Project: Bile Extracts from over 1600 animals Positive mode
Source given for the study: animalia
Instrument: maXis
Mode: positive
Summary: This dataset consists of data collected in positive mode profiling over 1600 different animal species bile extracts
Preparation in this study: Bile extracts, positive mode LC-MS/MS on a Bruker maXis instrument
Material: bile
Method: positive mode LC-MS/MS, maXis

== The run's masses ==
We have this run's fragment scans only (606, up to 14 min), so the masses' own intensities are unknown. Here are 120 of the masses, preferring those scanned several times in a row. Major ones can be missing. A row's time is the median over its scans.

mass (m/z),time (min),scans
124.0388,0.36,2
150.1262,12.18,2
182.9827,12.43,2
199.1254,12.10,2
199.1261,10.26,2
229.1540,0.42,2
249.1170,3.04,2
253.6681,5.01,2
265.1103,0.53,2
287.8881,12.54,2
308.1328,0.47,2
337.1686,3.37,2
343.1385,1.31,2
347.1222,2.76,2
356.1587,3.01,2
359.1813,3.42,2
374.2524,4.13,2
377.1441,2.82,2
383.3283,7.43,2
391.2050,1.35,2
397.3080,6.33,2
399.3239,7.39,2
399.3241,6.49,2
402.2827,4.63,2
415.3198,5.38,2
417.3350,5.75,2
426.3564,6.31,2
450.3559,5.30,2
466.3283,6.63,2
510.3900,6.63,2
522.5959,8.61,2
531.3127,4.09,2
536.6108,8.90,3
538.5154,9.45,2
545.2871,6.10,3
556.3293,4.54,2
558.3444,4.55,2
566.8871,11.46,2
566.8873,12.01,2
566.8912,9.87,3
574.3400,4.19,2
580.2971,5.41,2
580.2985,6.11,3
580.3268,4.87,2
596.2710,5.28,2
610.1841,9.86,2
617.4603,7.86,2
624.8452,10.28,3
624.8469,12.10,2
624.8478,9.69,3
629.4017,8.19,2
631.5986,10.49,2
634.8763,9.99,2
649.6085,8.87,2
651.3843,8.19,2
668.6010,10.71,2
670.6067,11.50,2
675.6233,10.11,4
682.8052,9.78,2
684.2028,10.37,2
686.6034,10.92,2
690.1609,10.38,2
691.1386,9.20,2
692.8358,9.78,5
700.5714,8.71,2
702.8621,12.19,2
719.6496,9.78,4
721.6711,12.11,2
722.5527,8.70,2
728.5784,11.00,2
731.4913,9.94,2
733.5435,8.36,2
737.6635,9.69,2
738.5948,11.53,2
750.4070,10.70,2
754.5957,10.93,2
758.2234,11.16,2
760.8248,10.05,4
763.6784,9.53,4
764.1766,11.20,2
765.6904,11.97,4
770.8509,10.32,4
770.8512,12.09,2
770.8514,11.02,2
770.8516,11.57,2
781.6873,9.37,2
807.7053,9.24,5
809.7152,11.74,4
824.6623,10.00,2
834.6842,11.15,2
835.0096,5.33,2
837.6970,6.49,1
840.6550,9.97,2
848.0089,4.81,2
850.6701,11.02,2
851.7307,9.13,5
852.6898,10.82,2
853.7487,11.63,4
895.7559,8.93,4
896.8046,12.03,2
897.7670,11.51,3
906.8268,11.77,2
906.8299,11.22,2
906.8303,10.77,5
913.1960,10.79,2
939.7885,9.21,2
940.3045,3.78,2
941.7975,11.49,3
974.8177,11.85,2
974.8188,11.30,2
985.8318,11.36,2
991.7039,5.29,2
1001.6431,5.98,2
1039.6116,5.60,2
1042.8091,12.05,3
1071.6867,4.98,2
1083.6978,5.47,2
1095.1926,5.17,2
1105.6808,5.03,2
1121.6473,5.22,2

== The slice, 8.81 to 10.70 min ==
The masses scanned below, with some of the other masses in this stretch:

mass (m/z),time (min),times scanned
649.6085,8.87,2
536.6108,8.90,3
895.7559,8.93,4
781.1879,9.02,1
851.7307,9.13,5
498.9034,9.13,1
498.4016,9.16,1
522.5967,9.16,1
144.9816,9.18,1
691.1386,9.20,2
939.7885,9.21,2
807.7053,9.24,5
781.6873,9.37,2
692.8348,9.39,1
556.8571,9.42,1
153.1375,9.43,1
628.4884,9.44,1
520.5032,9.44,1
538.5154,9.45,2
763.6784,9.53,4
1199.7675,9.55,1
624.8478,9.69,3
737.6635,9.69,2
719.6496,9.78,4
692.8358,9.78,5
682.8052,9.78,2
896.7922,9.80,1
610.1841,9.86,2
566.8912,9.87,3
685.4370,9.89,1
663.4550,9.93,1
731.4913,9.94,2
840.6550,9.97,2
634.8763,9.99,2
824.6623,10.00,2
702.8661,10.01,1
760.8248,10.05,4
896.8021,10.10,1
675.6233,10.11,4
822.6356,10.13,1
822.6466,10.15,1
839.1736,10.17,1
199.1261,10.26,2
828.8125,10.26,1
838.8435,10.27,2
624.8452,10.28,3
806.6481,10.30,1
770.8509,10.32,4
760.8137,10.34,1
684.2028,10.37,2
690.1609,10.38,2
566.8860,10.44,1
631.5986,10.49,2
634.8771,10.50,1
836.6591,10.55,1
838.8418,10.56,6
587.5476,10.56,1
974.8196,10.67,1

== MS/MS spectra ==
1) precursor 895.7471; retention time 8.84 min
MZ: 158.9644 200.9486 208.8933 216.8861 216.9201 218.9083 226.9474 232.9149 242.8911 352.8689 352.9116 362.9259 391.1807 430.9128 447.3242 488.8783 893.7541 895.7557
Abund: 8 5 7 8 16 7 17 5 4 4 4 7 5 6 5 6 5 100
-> Ion formula probably C58H101O6+. What was isolated is the M+2 isotope of that ion.

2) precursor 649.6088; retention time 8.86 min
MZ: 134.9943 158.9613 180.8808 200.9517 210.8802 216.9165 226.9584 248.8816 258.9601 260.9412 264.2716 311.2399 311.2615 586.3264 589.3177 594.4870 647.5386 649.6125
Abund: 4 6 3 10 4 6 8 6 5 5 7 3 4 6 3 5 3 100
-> Ion formula probably C42H81O4+. Another ion of the same compound would help confirm this.

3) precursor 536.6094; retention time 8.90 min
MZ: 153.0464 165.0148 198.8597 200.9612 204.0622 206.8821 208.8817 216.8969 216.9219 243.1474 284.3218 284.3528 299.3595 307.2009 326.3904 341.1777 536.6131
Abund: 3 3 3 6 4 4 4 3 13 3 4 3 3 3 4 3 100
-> Ion formula probably C37H78N+. This scan alone may not settle the call.

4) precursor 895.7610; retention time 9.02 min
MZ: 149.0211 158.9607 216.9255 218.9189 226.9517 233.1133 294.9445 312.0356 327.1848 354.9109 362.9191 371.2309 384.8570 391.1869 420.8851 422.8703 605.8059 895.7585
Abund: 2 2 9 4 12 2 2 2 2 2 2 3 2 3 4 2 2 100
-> Ion formula probably C58H101O6+. What was isolated is the M+2 isotope of that ion.

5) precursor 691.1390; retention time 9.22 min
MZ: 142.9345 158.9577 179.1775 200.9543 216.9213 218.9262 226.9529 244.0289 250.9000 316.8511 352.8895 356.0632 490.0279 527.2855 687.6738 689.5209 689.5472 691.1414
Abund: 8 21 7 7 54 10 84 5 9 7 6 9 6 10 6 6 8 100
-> Reads as inorganic or metal-containing ion. This scan alone may not settle the call.

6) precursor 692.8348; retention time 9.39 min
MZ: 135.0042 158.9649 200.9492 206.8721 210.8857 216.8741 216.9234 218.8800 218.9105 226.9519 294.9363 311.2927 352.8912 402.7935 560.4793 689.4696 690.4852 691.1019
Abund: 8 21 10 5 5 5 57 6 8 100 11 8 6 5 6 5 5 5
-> Reads as inorganic or metal-containing ion.

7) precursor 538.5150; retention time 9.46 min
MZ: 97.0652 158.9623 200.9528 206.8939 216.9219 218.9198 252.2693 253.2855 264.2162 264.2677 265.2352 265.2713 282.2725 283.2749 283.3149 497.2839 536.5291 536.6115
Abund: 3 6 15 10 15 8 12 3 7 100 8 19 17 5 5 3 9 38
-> Assigned product ions: 264.2677 C18H34N+, 252.2693 C17H34N+. Tentatively the lipid Cer 34:1;O2 (C34H67NO3, [M+H]+).

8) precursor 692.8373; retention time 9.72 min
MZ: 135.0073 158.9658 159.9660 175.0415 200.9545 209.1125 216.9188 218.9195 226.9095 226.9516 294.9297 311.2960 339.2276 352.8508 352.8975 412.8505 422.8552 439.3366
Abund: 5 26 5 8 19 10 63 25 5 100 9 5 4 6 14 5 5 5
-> Reads as inorganic or metal-containing ion.

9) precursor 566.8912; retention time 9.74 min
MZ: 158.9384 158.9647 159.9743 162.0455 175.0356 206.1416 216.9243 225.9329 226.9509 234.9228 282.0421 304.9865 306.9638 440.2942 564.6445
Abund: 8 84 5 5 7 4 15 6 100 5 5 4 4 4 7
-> Reads as salt cluster ion.

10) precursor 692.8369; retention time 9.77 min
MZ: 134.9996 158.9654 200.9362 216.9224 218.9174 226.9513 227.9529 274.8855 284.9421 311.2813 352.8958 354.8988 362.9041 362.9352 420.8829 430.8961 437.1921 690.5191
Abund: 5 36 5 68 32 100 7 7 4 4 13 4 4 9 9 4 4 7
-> Reads as inorganic or metal-containing ion.

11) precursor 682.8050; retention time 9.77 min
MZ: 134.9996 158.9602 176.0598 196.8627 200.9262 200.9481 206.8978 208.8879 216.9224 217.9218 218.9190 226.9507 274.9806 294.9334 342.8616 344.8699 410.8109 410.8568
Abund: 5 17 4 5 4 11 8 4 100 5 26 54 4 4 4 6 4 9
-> Reads as inorganic or metal-containing ion.

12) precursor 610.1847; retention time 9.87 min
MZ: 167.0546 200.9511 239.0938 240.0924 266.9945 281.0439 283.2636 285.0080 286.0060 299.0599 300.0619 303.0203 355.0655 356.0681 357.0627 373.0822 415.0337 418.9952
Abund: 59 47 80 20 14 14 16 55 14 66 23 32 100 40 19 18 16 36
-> Reads as siloxane background ion.

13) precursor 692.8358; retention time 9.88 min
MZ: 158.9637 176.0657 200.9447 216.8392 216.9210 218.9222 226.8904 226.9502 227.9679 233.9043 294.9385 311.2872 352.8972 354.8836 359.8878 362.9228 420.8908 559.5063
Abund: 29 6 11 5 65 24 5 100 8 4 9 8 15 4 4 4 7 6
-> Reads as inorganic or metal-containing ion.

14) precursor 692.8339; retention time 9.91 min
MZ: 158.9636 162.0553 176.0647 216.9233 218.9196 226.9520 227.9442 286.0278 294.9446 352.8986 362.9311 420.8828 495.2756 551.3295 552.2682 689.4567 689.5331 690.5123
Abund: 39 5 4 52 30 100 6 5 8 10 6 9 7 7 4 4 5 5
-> Reads as inorganic or metal-containing ion.

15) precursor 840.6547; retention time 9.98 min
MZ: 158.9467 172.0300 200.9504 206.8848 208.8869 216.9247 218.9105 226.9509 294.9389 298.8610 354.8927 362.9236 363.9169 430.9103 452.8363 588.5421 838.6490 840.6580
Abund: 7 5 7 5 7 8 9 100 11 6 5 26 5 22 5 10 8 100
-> Ion formula probably C46H91NNaO10+. Another ion of the same compound would help confirm this. Some main peaks are unassigned, so the spectrum may be mixed.

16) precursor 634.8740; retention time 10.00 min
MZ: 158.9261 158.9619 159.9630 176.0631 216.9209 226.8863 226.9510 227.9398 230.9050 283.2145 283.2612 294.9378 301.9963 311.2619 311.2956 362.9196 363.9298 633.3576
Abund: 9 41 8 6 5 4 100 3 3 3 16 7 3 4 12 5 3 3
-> Reads as salt cluster ion.

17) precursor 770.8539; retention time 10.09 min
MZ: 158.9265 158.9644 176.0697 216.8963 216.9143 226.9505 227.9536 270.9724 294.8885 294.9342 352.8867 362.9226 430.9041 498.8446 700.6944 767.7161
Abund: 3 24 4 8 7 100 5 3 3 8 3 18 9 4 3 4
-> Reads as salt cluster ion. This scan alone may not settle the call.

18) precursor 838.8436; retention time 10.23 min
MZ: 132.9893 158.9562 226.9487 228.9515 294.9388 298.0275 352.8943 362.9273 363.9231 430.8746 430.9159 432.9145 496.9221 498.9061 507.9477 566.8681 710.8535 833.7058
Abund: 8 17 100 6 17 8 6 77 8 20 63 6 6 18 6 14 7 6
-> Reads as salt cluster ion. This scan alone may not settle the call.

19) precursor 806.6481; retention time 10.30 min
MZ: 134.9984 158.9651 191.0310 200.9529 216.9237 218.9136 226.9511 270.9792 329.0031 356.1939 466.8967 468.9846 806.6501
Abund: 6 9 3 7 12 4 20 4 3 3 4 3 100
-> Ion formula C48H88NO8+; adduct and structure open. This scan alone may not settle the call.

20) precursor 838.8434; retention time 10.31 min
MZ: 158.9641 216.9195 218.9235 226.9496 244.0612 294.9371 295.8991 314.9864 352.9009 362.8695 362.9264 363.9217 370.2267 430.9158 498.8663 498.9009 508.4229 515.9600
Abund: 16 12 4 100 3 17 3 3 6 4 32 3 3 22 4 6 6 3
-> Reads as salt cluster ion.

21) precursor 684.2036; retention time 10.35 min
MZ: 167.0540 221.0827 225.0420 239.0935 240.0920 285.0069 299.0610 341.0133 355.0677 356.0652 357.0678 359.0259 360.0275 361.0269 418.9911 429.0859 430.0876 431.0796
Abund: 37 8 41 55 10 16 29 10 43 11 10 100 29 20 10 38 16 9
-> Reads as siloxane background ion.

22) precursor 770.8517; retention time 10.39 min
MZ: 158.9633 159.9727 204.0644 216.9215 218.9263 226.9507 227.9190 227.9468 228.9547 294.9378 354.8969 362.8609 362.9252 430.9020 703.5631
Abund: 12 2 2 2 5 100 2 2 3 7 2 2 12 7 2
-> Reads as salt cluster ion.

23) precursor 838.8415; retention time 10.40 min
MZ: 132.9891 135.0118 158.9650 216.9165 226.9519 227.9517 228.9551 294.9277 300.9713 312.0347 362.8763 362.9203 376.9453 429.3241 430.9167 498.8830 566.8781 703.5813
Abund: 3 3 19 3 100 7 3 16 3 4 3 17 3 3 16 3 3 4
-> Reads as salt cluster ion.

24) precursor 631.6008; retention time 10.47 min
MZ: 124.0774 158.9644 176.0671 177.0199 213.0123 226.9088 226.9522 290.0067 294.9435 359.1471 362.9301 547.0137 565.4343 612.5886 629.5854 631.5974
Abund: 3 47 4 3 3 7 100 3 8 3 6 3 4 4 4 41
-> Ion formula probably C42H79O3+. Another ion of the same compound would help confirm this. Some main peaks are unassigned, so the spectrum may be mixed.

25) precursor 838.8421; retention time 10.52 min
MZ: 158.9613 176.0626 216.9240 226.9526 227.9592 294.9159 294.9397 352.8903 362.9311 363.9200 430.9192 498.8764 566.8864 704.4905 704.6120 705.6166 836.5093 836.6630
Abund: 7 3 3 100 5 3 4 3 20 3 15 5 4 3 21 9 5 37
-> Reads as salt cluster ion. This scan alone may not settle the call.

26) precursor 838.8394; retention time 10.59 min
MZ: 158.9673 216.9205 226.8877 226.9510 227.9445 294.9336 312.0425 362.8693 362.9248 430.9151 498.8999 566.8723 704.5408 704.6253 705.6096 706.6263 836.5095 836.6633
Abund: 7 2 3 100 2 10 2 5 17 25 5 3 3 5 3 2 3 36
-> Reads as salt cluster ion.

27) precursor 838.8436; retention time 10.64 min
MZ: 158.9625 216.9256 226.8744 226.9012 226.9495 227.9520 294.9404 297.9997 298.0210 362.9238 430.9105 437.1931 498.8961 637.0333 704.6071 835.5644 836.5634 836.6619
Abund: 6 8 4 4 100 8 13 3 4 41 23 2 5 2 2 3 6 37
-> Reads as salt cluster ion.

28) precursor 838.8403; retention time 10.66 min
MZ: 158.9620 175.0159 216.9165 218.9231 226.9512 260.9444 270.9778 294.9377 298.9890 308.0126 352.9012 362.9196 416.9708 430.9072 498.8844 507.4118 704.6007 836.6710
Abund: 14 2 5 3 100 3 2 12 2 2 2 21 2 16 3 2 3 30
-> Reads as salt cluster ion.

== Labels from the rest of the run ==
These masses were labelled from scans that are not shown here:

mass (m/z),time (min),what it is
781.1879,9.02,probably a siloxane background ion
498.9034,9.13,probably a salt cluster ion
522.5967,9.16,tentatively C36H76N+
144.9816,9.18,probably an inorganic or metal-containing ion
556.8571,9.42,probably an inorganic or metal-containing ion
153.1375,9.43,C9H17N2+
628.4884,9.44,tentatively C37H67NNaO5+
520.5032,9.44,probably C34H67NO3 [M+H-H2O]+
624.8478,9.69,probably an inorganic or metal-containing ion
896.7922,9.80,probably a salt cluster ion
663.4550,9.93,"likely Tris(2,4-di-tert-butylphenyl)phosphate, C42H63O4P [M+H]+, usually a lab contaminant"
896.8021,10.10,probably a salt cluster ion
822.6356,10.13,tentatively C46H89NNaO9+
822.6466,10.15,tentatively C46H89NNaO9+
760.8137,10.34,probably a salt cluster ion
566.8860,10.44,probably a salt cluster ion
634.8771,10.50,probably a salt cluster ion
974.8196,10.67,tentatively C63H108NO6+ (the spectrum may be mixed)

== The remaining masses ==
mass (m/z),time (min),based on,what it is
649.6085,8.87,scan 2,tentatively C42H81O4+
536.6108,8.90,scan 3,tentatively C37H78N+
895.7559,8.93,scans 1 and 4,"perhaps an isotope peak of C58H101O6+, in a PEG-type series, so probably a contaminant"
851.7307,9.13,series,"probably an ethoxylated polymer, in a series with steps of C2H4O"
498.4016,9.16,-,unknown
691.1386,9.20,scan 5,probably an inorganic or metal-containing ion
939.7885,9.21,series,"probably an ethoxylated polymer, in a series with steps of C2H4O"
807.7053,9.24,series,"probably an ethoxylated polymer, in a series with steps of C2H4O"
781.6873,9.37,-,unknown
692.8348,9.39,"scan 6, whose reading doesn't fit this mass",unknown
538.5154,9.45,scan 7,"tentatively Cer 34:1;O2, C34H67NO3 [M+H]+"
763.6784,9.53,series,"probably an ethoxylated polymer, in a series with steps of C2H4O"
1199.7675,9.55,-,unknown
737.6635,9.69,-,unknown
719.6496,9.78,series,"probably an ethoxylated polymer, in a series with steps of C2H4O"
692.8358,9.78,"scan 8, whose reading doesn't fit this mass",unknown
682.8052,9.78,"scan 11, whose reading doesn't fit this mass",unknown
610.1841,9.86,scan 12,probably a siloxane background ion
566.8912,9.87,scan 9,probably a salt cluster ion
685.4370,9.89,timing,"probably [M+Na]+ of the molecule that gives 663.4550 (likely Tris(2,4-di-tert-butylphenyl)phosphate), usually a lab contaminant"
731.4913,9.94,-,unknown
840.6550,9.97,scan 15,tentatively C46H91NNaO10+ (the spectrum may be mixed)
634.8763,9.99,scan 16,probably a salt cluster ion
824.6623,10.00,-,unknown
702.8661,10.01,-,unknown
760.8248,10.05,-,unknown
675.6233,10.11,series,"probably an ethoxylated polymer, in a series with steps of C2H4O"
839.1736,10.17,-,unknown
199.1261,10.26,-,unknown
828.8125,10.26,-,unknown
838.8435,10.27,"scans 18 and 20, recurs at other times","probably a salt cluster ion (perhaps background, or a peak's tail)"
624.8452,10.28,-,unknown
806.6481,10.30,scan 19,probably C48H88NO8+
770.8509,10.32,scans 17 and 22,probably a salt cluster ion
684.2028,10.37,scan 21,probably a siloxane background ion
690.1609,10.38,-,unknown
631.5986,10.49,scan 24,"tentatively C42H79O3+ (the spectrum may be mixed), in a PEG-type series, so probably a contaminant"
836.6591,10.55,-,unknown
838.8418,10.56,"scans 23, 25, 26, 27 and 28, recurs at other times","probably a salt cluster ion (perhaps background, or a peak's tail)"
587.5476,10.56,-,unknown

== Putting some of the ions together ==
- At 9.93 min, 2 masses probably come from one molecule, likely Tris(2,4-di-tert-butylphenyl)phosphate (C42H63O4P), usually a lab contaminant: 663.4550 [M+H]+ and 685.4370 [M+Na]+.